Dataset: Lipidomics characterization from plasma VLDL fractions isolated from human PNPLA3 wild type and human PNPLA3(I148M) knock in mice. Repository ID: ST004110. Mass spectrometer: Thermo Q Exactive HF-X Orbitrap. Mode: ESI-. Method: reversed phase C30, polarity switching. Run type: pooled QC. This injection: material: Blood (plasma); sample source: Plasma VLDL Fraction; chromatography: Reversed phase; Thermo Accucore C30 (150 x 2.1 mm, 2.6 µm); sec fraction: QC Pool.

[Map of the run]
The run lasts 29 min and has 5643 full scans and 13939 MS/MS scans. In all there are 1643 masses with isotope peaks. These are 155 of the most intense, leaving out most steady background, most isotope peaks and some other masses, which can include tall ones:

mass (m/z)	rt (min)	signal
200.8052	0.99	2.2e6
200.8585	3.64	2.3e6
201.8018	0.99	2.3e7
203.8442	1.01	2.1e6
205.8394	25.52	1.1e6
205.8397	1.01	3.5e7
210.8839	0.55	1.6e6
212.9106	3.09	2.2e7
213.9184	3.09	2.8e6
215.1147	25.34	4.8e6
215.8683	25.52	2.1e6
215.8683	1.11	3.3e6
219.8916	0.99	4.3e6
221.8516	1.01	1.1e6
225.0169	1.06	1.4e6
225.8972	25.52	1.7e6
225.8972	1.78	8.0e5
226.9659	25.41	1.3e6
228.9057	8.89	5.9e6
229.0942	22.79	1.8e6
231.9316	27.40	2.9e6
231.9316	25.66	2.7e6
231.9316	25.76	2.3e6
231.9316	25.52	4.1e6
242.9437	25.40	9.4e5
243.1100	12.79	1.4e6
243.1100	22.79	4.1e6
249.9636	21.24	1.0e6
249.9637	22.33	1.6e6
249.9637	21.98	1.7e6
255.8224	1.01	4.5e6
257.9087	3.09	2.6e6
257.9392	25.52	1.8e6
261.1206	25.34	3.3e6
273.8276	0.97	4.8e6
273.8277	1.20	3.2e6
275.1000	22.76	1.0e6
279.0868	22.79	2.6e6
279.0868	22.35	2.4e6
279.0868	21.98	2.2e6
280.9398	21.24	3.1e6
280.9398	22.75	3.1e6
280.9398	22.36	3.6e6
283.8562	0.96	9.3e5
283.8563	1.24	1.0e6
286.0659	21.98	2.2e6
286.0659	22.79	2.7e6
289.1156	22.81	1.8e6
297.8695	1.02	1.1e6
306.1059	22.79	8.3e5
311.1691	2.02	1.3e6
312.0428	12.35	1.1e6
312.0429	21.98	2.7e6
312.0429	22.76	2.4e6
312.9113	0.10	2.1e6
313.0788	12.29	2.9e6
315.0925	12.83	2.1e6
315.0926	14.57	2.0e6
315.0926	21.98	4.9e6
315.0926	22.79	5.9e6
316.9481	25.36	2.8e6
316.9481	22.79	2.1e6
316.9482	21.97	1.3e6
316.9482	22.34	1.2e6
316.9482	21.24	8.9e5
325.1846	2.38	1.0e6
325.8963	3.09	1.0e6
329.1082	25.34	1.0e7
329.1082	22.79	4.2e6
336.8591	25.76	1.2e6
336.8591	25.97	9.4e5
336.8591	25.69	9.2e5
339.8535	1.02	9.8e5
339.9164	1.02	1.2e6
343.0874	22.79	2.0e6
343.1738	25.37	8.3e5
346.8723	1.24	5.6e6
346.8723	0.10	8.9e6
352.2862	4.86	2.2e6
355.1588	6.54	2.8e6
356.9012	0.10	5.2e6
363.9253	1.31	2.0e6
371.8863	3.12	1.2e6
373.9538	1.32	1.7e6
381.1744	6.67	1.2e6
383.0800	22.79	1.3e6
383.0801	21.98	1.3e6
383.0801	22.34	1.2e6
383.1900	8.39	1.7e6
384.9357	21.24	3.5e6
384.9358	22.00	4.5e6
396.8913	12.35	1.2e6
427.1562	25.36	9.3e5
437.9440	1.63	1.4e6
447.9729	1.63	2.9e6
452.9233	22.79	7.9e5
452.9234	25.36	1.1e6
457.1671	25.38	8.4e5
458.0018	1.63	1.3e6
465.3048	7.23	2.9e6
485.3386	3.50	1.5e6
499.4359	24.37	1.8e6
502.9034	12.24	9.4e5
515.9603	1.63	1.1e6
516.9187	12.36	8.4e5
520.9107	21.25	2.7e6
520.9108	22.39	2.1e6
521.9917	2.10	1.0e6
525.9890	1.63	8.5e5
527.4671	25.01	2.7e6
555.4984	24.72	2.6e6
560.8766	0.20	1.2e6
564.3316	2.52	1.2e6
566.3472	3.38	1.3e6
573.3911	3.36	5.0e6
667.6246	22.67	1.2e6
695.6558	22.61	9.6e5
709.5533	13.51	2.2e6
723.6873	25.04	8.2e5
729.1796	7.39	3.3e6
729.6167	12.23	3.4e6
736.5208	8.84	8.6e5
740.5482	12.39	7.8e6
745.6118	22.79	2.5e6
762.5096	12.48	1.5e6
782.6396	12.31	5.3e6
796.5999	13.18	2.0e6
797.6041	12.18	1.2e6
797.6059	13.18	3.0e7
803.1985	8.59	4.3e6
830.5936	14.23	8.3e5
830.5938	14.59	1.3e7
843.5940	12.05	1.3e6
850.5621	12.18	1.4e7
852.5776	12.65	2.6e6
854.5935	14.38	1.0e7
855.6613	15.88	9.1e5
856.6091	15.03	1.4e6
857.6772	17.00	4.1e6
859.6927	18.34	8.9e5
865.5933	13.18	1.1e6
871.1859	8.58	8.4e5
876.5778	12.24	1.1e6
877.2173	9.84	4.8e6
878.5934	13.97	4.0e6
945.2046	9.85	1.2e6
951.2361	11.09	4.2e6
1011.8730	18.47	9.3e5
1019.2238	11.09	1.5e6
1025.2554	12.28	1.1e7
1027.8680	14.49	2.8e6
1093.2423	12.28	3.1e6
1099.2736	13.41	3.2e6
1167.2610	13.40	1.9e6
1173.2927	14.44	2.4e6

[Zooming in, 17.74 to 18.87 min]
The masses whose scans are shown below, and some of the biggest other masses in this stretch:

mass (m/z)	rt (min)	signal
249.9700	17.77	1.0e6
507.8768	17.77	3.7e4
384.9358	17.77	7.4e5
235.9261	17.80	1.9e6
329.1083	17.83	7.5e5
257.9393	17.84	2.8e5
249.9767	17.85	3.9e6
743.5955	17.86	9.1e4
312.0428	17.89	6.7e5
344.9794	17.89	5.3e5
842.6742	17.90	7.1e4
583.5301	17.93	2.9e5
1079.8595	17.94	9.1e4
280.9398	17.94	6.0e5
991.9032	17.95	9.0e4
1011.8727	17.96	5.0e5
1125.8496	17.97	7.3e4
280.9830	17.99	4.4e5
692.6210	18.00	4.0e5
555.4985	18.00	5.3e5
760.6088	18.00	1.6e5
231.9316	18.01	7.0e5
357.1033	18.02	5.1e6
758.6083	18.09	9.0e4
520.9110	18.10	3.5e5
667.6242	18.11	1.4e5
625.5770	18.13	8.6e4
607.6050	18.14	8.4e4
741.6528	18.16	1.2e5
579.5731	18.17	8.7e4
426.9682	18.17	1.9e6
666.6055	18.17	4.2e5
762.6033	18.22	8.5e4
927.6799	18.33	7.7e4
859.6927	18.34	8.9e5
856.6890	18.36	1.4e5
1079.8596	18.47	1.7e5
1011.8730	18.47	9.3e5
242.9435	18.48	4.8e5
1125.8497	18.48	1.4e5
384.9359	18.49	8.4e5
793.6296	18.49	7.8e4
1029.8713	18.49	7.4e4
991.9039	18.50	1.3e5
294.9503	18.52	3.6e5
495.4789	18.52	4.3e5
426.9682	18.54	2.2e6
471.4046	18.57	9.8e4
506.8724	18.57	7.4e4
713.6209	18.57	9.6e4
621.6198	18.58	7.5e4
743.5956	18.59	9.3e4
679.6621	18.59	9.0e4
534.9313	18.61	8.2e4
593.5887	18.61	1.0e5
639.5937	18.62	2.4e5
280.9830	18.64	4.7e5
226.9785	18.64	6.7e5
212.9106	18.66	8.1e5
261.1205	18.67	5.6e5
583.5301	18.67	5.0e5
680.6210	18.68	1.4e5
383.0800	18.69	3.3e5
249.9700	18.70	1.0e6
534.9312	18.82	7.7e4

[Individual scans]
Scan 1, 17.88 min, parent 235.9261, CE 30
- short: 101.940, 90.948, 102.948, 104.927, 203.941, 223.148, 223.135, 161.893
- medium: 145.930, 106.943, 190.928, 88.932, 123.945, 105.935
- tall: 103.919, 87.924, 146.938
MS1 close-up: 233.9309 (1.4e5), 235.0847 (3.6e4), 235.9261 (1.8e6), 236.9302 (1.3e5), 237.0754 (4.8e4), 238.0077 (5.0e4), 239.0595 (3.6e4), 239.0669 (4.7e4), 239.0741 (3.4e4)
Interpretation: Reads as inorganic or metal-containing ion. Estimated probability 0.80.

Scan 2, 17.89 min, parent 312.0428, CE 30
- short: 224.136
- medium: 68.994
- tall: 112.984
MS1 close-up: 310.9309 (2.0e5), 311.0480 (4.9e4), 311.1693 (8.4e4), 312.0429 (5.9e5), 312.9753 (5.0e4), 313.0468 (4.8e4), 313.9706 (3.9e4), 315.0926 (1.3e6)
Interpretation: Reads as inorganic or metal-containing ion. Estimated probability 0.65.

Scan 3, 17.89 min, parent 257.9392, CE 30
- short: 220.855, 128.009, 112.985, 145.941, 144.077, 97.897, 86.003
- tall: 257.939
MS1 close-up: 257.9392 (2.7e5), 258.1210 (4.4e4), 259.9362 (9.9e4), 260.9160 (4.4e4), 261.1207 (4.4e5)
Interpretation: Reads as inorganic or metal-containing ion. Estimated probability 0.65.

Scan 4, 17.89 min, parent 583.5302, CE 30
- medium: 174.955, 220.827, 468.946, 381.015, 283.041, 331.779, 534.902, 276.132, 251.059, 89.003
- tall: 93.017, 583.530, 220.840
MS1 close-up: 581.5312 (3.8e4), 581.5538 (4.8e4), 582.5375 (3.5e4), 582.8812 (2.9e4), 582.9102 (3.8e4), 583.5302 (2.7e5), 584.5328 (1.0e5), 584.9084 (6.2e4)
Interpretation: Best ion formula, uncertain: C36H71O5-. This ion alone may not settle the call. Some main peaks are unassigned, so the spectrum may be mixed.

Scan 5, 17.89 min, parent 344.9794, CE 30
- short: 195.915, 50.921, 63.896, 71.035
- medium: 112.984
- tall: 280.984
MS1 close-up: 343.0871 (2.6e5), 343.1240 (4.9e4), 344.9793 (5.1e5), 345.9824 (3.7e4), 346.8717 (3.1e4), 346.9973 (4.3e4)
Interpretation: Reads as inorganic or metal-containing ion. Estimated probability 0.65.

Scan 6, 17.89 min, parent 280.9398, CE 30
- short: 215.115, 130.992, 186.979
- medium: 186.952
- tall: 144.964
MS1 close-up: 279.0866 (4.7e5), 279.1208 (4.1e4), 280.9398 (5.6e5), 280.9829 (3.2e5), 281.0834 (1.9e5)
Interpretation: Reads as inorganic or metal-containing ion. Estimated probability 0.80.

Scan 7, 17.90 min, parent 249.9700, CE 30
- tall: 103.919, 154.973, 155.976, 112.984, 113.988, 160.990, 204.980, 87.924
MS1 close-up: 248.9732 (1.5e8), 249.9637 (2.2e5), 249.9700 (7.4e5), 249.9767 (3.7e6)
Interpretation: Reads as inorganic or metal-containing ion. Estimated probability 0.80. The spectrum may be mixed.

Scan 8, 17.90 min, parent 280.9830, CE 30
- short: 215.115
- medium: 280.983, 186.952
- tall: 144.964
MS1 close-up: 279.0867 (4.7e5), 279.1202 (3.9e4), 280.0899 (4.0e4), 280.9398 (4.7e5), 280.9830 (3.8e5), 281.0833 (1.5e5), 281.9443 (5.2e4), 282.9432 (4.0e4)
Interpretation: Reads as inorganic or metal-containing ion. Estimated probability 0.80. The spectrum may be mixed.

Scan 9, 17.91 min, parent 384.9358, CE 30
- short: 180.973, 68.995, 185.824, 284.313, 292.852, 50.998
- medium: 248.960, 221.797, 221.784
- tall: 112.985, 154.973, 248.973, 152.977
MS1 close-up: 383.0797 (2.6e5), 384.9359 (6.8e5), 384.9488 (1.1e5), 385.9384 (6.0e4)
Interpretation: Reads as inorganic or metal-containing ion. Estimated probability 0.80.

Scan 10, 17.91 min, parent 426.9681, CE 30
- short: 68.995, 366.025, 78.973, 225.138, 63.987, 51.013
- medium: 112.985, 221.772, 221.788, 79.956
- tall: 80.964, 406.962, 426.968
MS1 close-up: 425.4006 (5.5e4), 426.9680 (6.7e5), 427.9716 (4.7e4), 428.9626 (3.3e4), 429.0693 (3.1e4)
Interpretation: Reads as inorganic or metal-containing ion. Estimated probability 0.80.

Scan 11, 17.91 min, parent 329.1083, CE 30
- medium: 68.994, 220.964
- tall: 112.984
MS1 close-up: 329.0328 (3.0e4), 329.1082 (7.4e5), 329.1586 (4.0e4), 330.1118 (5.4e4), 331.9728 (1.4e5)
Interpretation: Ion C10H16F3N4O5-, likely [M+CF3COO]- of C8H16N4O3; structure open. Estimated probability 0.82. Class: Carboxylic acids and derivatives. This ion alone may not settle the call.
Assigned peaks:
- 112.984 C2F3O2-

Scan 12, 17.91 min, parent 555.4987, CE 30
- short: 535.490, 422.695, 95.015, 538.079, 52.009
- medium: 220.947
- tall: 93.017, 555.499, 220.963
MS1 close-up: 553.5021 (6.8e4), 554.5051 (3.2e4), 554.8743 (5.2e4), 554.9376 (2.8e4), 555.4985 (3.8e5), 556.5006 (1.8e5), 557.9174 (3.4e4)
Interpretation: Best ion formula, uncertain: C34H67O5-. This ion alone may not settle the call. Some main peaks are unassigned, so the spectrum may be mixed.

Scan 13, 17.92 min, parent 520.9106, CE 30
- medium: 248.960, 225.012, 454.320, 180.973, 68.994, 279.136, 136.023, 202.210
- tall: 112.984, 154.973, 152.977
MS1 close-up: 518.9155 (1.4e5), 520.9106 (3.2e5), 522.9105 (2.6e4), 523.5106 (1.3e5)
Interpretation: Reads as inorganic or metal-containing ion. Estimated probability 0.80.

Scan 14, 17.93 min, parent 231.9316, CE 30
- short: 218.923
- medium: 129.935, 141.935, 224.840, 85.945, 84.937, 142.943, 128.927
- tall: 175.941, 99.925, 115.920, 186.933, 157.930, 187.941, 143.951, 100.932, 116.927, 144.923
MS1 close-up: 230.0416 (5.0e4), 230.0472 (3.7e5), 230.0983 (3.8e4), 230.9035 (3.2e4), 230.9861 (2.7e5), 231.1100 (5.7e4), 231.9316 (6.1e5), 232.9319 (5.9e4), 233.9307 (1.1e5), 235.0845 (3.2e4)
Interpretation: Reads as inorganic or metal-containing ion. Estimated probability 0.80.

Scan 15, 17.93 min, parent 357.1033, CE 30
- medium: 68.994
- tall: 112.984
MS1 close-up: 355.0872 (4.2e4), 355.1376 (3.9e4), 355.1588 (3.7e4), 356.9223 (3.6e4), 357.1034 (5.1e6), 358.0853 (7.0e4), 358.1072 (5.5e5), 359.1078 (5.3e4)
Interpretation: Best ion formula, uncertain: C11H18N4NaO8-. This ion alone may not settle the call. Estimated probability 0.55.
Assigned peaks:
- 112.984 C2H2NaO4-

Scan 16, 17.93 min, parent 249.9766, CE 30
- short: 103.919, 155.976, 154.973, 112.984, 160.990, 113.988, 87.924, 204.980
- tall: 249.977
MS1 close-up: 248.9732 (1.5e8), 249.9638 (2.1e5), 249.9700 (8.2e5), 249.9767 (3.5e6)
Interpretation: Reads as inorganic or metal-containing ion. Estimated probability 0.80.

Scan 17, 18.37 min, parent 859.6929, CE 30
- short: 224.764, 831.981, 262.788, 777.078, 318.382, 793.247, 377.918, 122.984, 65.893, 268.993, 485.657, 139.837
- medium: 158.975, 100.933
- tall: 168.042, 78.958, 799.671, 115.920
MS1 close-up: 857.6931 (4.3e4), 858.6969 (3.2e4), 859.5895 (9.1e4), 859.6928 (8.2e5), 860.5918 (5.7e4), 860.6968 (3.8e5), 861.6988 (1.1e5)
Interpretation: SM 42:1;O2, C47H95N2O6P, [M+HCOO]-; sphingomyelin by its class-specific fragments.
Assigned peaks:
- 168.042 C4H11NO4P-
- 799.671 C46H92N2O6P- (C2H4O2 lost)

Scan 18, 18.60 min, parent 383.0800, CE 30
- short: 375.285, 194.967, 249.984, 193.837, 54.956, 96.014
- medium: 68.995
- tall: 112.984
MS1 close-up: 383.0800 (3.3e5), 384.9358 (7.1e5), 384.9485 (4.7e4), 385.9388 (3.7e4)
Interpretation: Reads as inorganic or metal-containing ion. Estimated probability 0.65.

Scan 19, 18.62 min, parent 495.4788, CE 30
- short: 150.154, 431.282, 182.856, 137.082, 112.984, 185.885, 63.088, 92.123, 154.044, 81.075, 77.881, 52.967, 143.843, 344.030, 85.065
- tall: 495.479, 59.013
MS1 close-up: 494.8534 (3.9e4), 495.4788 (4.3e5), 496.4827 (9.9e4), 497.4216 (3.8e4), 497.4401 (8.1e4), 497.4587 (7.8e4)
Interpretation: The ion is C32H63O3-. This scan alone may not settle the call.

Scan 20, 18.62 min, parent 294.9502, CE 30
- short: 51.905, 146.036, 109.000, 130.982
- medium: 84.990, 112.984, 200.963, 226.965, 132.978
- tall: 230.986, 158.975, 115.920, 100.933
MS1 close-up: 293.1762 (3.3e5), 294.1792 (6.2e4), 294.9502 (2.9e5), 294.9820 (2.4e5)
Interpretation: Reads as inorganic or metal-containing ion. Estimated probability 0.80.

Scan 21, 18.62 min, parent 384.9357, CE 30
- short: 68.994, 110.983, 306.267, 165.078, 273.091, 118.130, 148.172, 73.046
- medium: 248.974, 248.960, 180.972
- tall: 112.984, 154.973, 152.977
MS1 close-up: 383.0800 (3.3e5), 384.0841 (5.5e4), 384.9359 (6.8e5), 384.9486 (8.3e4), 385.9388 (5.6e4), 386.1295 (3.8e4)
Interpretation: Reads as inorganic or metal-containing ion. Estimated probability 0.80.

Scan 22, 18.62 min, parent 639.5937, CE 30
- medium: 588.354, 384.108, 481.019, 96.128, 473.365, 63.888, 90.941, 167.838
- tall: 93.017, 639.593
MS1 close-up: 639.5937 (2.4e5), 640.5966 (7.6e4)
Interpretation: Best ion formula, uncertain: C40H79O5-. This ion alone may not settle the call. Some main peaks are unassigned, so the spectrum may be mixed.

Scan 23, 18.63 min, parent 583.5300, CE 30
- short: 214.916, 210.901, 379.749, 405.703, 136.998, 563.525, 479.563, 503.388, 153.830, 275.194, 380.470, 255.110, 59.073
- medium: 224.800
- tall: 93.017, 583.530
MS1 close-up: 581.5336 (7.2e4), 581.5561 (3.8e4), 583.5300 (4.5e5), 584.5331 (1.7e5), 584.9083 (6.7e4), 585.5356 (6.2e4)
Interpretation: Best ion formula, uncertain: C36H71O5-. This ion alone may not settle the call. Some main peaks are unassigned, so the spectrum may be mixed.

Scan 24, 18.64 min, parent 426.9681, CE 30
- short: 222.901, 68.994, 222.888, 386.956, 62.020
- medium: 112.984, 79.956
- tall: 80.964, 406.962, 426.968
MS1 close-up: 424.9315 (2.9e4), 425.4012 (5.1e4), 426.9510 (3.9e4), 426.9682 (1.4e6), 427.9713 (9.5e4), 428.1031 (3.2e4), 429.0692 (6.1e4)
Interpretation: Reads as inorganic or metal-containing ion. Estimated probability 0.80.

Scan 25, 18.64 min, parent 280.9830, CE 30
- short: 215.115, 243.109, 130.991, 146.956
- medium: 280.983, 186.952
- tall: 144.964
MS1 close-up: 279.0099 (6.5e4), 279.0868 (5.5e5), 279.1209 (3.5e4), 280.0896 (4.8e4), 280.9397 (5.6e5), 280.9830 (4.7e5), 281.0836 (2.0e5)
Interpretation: Reads as inorganic or metal-containing ion. Estimated probability 0.80. The spectrum may be mixed.

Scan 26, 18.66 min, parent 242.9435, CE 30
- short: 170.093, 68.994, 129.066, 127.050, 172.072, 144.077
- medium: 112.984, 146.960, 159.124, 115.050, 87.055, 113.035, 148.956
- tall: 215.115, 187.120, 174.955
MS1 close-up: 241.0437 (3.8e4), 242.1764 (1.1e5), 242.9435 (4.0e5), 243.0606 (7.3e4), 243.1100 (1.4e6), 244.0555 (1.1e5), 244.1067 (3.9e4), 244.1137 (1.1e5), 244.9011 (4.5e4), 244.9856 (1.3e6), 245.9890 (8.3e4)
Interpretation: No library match. Formula: undetermined. The spectrum may be mixed.

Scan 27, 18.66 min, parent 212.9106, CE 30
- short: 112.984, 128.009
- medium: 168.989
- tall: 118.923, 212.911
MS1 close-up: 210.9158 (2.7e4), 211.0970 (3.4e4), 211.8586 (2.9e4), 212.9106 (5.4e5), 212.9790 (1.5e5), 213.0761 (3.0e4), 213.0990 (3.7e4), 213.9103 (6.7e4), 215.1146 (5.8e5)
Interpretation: Reads as inorganic or metal-containing ion. Estimated probability 0.80.

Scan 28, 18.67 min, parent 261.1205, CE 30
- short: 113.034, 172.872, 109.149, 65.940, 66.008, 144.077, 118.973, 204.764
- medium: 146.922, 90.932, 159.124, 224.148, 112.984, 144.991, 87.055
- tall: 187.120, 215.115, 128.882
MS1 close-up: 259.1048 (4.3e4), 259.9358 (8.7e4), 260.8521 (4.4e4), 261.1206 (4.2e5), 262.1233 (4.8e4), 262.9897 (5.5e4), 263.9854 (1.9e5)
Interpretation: Best ion formula, uncertain: C9H17N4O5-. Estimated probability 0.71.
Assigned peaks:
- 144.077 C5H10N3O2- (C4H7NO3 lost)
- 159.124 C6H15N4O- (C3H2O4 lost)
- 187.120 C7H15N4O2- (C2H2O3 lost)
- 215.115 C8H15N4O3- (CH2O2 lost)

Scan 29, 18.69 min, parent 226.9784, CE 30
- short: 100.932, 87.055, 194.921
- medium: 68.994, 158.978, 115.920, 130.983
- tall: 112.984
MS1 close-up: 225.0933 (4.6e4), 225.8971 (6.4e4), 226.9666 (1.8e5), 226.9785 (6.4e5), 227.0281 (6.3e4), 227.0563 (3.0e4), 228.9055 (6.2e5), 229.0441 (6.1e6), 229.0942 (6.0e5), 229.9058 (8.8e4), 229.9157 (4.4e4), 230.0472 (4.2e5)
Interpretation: Reads as inorganic or metal-containing ion. Estimated probability 0.80.

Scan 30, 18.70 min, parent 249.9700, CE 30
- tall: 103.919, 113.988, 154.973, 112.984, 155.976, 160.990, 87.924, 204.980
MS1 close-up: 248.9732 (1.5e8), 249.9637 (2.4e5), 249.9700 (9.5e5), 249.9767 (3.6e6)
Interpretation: Reads as inorganic or metal-containing ion. Estimated probability 0.80. The spectrum may be mixed.

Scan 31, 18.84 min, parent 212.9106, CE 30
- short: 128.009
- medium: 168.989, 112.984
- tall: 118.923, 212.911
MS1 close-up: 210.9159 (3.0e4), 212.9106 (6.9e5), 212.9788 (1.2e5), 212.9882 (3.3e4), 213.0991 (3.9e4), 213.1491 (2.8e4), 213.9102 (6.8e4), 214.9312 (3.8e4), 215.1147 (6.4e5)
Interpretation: Reads as inorganic or metal-containing ion. Estimated probability 0.80.

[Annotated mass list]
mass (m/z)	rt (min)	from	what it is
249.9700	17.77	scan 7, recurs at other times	probably an inorganic or metal-containing ion (perhaps background, or a peak's tail)
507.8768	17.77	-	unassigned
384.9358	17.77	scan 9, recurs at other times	probably an inorganic or metal-containing ion (perhaps background, or a peak's tail)
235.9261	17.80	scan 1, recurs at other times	probably an inorganic or metal-containing ion (perhaps background, or a peak's tail)
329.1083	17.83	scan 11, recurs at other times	probably C8H16N4O3 [M+CF3COO]- (perhaps background, or a peak's tail)
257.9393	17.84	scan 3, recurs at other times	probably an inorganic or metal-containing ion (perhaps background, or a peak's tail)
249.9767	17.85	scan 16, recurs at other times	probably an inorganic or metal-containing ion (perhaps background, or a peak's tail)
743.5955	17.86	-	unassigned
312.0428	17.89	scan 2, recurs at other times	probably an inorganic or metal-containing ion (perhaps background, or a peak's tail)
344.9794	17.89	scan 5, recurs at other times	probably an inorganic or metal-containing ion (perhaps background, or a peak's tail)
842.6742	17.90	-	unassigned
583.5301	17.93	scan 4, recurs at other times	tentatively C36H71O5- (the spectrum may be mixed) (perhaps background, or a peak's tail)
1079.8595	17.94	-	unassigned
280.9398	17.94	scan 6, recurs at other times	probably an inorganic or metal-containing ion (perhaps background, or a peak's tail)
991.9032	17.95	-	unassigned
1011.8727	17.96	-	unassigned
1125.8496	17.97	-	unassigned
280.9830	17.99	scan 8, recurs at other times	probably an inorganic or metal-containing ion (perhaps background, or a peak's tail)
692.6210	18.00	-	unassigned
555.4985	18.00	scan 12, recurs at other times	tentatively C34H67O5- (the spectrum may be mixed) (perhaps background, or a peak's tail)
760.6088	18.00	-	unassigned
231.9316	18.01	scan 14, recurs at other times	probably an inorganic or metal-containing ion (perhaps background, or a peak's tail)
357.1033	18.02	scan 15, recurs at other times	tentatively C11H18N4NaO8- (perhaps background, or a peak's tail)
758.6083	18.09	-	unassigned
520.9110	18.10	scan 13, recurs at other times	probably an inorganic or metal-containing ion (perhaps background, or a peak's tail)
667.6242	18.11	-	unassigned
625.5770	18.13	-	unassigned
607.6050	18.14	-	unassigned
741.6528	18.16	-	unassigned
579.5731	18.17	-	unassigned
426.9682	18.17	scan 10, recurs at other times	probably an inorganic or metal-containing ion (perhaps background, or a peak's tail)
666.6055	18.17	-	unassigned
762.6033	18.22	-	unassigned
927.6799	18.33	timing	probably [M+HCOO+HCOONa]- of the molecule that gives 859.6927 (SM 42:1;O2)
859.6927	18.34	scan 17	SM 42:1;O2, C47H95N2O6P [M+HCOO]-
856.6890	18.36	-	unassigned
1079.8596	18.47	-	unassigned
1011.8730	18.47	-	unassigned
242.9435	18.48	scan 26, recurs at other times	unassigned (perhaps background, or a peak's tail)
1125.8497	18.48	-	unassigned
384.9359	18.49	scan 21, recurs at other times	probably an inorganic or metal-containing ion (perhaps background, or a peak's tail)
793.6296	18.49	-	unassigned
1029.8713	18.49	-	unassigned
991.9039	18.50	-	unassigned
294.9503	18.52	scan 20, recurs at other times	probably an inorganic or metal-containing ion (perhaps background, or a peak's tail)
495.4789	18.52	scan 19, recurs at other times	probably C32H63O3- (perhaps background, or a peak's tail)
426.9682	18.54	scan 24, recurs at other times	probably an inorganic or metal-containing ion (perhaps background, or a peak's tail)
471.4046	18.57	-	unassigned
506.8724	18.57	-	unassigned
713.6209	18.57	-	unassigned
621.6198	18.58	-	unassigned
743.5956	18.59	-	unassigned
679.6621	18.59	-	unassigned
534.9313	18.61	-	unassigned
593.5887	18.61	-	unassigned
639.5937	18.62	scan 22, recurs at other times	tentatively C40H79O5- (the spectrum may be mixed) (perhaps background, or a peak's tail)
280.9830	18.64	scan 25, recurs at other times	probably an inorganic or metal-containing ion (perhaps background, or a peak's tail)
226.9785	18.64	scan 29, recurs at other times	probably an inorganic or metal-containing ion (perhaps background, or a peak's tail)
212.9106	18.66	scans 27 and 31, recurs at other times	probably an inorganic or metal-containing ion (perhaps background, or a peak's tail)
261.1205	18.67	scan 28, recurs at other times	tentatively C9H17N4O5- (perhaps background, or a peak's tail)
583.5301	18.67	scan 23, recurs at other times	tentatively C36H71O5- (the spectrum may be mixed) (perhaps background, or a peak's tail)
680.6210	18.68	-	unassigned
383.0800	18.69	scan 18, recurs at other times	probably an inorganic or metal-containing ion (perhaps background, or a peak's tail)
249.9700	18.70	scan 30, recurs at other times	probably an inorganic or metal-containing ion (perhaps background, or a peak's tail)
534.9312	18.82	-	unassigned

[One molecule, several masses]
- At 18.34 min, 2 masses probably come from one molecule, SM 42:1;O2 (C47H95N2O6P): 859.6927 [M+HCOO]- and 927.6799 [M+HCOO+HCOONa]-.